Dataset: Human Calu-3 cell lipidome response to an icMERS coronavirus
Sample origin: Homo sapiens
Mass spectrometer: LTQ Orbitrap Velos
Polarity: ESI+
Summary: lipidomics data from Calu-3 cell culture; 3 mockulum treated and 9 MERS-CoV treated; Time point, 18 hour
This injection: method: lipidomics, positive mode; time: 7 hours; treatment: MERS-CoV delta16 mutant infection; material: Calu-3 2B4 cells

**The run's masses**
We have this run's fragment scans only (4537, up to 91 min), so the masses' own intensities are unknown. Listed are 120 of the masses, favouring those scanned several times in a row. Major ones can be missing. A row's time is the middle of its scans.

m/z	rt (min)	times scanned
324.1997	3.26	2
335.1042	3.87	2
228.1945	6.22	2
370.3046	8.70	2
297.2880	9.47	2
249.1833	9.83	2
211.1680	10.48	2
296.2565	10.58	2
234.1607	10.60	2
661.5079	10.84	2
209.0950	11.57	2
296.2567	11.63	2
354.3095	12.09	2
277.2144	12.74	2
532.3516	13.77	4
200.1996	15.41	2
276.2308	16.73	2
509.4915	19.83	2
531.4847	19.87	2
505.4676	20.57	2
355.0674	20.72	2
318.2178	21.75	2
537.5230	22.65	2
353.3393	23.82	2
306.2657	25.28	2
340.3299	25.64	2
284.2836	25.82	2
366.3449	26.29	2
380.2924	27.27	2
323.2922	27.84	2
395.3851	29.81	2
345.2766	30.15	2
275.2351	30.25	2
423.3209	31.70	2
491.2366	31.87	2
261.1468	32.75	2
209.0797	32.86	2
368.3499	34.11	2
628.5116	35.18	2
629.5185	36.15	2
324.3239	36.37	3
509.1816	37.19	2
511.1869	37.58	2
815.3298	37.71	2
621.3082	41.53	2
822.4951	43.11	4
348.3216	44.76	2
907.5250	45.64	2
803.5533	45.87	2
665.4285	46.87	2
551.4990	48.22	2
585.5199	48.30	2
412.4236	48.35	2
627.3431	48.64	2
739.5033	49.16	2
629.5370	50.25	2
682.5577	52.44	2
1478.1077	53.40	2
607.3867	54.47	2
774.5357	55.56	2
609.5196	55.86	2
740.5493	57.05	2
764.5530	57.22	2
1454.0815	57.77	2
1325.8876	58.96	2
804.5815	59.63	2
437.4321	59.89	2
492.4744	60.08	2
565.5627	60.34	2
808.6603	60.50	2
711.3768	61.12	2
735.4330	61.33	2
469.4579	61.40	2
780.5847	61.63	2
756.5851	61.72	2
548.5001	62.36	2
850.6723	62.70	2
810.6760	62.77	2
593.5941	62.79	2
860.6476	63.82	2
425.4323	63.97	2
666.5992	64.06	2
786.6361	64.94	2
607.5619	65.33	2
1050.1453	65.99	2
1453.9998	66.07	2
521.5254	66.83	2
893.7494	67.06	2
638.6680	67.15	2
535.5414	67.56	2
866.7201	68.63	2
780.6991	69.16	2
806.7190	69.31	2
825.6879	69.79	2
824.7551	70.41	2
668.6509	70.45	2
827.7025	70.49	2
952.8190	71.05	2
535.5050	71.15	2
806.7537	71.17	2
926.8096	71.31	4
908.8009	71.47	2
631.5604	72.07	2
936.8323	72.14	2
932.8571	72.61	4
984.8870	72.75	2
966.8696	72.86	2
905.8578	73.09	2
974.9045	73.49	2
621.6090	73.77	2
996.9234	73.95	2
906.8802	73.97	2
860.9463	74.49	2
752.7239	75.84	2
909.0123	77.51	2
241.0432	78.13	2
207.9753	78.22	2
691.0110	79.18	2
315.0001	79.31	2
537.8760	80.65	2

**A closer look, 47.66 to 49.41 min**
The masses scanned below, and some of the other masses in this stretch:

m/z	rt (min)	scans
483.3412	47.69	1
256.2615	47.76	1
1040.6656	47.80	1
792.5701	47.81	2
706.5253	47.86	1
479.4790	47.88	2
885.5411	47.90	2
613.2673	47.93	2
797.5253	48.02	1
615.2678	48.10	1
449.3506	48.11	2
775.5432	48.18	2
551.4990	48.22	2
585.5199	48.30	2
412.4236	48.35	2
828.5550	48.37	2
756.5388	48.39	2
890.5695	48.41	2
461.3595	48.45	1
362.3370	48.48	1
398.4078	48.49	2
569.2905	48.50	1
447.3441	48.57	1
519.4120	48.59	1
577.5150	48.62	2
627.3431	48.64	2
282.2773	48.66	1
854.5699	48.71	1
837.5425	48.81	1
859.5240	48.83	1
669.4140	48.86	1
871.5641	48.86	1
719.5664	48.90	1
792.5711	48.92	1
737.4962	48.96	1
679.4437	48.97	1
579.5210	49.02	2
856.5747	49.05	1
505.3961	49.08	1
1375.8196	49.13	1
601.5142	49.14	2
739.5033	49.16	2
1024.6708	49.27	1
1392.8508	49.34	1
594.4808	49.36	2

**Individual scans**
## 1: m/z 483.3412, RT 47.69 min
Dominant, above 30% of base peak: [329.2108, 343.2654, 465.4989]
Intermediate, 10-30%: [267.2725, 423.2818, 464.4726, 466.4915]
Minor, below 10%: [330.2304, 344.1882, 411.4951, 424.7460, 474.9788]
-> The ion is C29H48NaO4+. This scan alone may not settle the call.

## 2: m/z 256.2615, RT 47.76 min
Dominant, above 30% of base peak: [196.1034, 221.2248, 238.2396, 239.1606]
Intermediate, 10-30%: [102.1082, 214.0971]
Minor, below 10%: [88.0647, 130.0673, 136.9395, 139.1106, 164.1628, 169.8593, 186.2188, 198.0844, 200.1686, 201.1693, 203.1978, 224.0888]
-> Tentative composition C16H34NO+. Much of the strong signal is not assigned to this ion.

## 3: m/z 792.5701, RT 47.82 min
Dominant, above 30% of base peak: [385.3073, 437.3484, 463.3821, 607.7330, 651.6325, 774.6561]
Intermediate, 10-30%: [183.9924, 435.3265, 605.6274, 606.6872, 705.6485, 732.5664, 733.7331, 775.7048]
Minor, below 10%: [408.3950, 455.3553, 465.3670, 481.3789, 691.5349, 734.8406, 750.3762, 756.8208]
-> Tentative composition C42H83NO10P+.

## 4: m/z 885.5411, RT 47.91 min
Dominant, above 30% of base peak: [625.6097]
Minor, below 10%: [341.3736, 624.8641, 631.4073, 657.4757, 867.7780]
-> Probably PI 36:2, C45H83O13P, as [M+Na]+.

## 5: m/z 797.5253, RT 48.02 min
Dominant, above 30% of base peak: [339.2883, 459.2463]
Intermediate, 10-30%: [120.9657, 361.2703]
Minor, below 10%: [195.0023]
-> Fragment formulas: 459.2463 C21H41NaO7P+, 361.2703 C21H38NaO3+, 339.2883 C21H39O3+, 195.0023 C3H9NaO6P+. Tentative composition C42H79NaO10P+.

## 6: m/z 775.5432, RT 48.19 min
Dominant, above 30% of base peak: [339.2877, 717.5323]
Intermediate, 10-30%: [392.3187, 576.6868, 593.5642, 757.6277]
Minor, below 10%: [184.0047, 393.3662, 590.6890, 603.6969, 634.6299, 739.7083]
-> Ion C42H80O10P+, likely [M+H]+ of C42H79O10P; structure open.

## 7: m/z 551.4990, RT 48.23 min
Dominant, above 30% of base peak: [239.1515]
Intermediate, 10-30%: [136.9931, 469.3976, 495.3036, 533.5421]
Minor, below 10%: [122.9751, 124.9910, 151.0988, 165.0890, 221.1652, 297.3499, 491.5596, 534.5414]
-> The ion is C35H67O4+. This scan alone may not settle the call.

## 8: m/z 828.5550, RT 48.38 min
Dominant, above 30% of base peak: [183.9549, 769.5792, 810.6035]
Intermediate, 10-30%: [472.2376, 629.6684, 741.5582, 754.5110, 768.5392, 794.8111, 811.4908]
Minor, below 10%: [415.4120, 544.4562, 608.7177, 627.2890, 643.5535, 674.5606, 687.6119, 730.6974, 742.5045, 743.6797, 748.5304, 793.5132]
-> Tentative composition C41H83NO13P+. This ion alone may not settle the call. Much of the strong signal is not assigned to this ion.

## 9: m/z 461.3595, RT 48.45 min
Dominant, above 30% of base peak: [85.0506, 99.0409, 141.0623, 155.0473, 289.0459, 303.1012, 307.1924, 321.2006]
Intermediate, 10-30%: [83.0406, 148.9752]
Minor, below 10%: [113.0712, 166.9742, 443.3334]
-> Tentative composition C29H49O4+. This scan alone may not settle the call. Much of the strong signal is not assigned to this ion.

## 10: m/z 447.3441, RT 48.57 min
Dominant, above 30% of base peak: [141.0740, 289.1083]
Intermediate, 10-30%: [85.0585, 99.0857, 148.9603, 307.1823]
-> Tentative composition C28H47O4+. Much of the strong signal is not assigned to this ion.

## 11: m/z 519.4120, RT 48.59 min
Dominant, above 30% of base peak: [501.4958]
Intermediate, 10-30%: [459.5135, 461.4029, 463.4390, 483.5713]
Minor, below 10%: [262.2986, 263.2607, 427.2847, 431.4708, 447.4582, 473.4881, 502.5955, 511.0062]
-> Tentative composition C31H55N2O4+. This scan alone may not settle the call.

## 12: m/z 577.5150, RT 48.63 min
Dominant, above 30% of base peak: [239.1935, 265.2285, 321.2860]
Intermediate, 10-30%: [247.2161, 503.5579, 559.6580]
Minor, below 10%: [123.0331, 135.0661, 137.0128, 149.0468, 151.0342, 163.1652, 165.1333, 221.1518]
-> The ion is C37H69O4+. This scan alone may not settle the call.

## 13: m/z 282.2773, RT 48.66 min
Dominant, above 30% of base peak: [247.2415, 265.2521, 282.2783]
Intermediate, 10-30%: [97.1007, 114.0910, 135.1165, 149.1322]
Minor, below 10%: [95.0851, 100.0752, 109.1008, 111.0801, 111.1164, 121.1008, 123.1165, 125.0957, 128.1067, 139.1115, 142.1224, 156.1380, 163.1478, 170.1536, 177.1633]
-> Assigned product ions: 265.2521 C18H33O+, 247.2415 C18H31+, 135.1165 C10H15+, 97.1007 C7H13+. A weak lead: FA 18:1 amide, C18H35NO, [M+H]+.

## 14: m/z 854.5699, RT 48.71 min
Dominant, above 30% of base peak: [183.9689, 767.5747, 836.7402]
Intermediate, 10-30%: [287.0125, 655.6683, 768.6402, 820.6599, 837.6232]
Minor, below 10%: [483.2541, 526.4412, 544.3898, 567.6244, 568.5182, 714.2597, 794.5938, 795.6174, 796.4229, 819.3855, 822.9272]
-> A weak lead: PI 34:1, C43H81O13P, [M+NH4]+.

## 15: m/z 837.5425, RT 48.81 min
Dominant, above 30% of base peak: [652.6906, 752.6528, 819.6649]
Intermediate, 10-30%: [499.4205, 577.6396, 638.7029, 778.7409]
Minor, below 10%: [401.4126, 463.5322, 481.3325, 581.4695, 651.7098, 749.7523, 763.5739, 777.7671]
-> Tentative composition C43H82O13P+. This ion alone may not settle the call. Much of the strong signal is not assigned to this ion.

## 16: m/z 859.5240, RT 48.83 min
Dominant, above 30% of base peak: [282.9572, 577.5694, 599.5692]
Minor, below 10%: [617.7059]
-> Tentative composition C43H81NaO13P+. This scan alone may not settle the call.

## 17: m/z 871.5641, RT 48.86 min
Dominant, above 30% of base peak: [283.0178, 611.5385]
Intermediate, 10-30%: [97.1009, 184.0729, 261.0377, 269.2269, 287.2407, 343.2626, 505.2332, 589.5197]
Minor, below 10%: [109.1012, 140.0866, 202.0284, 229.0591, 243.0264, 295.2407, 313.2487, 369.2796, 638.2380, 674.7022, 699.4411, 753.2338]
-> Fragments with one fitting formula: 109.1012 C8H13+, 97.1009 C7H13+.

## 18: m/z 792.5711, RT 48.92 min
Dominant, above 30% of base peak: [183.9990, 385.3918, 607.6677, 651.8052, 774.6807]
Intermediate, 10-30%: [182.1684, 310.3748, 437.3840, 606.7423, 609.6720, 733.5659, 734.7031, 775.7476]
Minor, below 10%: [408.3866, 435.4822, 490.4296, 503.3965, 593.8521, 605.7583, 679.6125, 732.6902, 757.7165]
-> Tentative composition C42H83NO10P+. This scan alone may not settle the call.

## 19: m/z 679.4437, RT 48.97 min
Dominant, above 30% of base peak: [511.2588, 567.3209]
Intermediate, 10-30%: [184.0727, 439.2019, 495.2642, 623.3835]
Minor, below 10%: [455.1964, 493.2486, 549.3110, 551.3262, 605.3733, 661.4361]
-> Assigned ions: 567.3209 C34H48O5P+, 511.2588 C30H40O5P+, 495.2642 C30H40O4P+, 439.2019 C26H32O4P+. Tentative composition C42H64O5P+.
Possible structures for C42H63O5P [M+H]+ (probability):
  CC(C)(C)c1ccc(OP(=O)(Oc2ccc(C(C)(C)C)cc2C(C)(C)C)Oc2ccc(C(C)(C)CO)cc2C(C)(C)C)c(C(C)(C)C)c1 (in silico): 0.14
  other: 0.86

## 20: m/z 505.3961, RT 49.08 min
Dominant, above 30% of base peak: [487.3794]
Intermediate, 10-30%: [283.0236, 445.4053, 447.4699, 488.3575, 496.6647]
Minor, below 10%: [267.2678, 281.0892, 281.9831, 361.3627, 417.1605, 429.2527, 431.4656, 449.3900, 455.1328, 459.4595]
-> Reads as siloxane background ion. This scan alone may not settle the call.

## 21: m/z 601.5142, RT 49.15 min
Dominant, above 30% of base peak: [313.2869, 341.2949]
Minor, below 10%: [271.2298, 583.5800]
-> Tentative composition C39H69O4+.

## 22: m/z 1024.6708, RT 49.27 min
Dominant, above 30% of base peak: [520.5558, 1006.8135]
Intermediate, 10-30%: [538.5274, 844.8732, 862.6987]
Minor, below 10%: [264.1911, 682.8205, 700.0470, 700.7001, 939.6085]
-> Tentative composition C52H98NO18+. This scan alone may not settle the call. Much of the strong signal is not assigned to this ion.

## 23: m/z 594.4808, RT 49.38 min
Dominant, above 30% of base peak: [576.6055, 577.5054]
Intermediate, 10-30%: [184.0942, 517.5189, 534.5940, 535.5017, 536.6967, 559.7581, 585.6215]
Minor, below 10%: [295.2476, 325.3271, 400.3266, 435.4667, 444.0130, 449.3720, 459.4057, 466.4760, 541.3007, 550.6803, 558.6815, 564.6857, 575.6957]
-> The ion is C32H69NO6P+. This scan alone may not settle the call.

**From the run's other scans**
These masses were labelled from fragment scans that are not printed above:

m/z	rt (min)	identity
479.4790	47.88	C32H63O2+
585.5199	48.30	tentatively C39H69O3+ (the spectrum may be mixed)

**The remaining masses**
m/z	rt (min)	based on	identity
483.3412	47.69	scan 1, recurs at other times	probably C29H48NaO4+ (perhaps background, or a peak's tail)
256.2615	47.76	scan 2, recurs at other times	tentatively C16H34NO+ (the spectrum may be mixed) (perhaps background, or a peak's tail)
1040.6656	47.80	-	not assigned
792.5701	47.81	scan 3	tentatively C42H83NO10P+
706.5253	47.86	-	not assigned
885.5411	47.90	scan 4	likely PI 36:2, C45H83O13P [M+Na]+
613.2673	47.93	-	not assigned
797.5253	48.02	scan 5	tentatively C42H79NaO10P+
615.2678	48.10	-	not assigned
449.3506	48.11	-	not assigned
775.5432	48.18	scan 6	probably C42H79O10P [M+H]+
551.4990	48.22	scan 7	probably C35H67O4+
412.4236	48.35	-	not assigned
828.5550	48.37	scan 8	tentatively C41H83NO13P+ (the spectrum may be mixed)
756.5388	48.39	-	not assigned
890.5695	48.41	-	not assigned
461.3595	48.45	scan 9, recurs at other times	tentatively C29H49O4+ (the spectrum may be mixed) (perhaps background, or a peak's tail)
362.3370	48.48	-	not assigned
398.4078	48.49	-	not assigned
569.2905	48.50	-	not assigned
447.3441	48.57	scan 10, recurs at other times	tentatively C28H47O4+ (the spectrum may be mixed) (perhaps background, or a peak's tail)
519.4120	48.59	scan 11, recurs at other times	tentatively C31H55N2O4+ (perhaps background, or a peak's tail)
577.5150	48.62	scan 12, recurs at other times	probably C37H69O4+ (perhaps background, or a peak's tail)
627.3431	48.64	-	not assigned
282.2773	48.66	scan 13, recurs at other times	tentatively FA 18:1 amide, C18H35NO [M+H]+, usually a lab contaminant (perhaps background, or a peak's tail)
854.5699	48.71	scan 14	tentatively PI 34:1, C43H81O13P [M+NH4]+
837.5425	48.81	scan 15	tentatively C43H82O13P+ (the spectrum may be mixed)
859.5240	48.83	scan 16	tentatively C43H81NaO13P+
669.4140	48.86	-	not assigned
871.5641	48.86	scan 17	not assigned
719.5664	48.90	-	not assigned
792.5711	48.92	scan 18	tentatively C42H83NO10P+
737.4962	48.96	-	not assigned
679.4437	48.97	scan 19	tentatively C42H64O5P+
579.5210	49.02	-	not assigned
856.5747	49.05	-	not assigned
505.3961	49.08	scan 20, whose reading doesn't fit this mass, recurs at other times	not assigned (perhaps background, or a peak's tail)
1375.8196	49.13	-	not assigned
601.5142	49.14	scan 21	tentatively C39H69O4+
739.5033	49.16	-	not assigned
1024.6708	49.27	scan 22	tentatively C52H98NO18+ (the spectrum may be mixed)
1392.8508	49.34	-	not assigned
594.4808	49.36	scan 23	probably C32H69NO6P+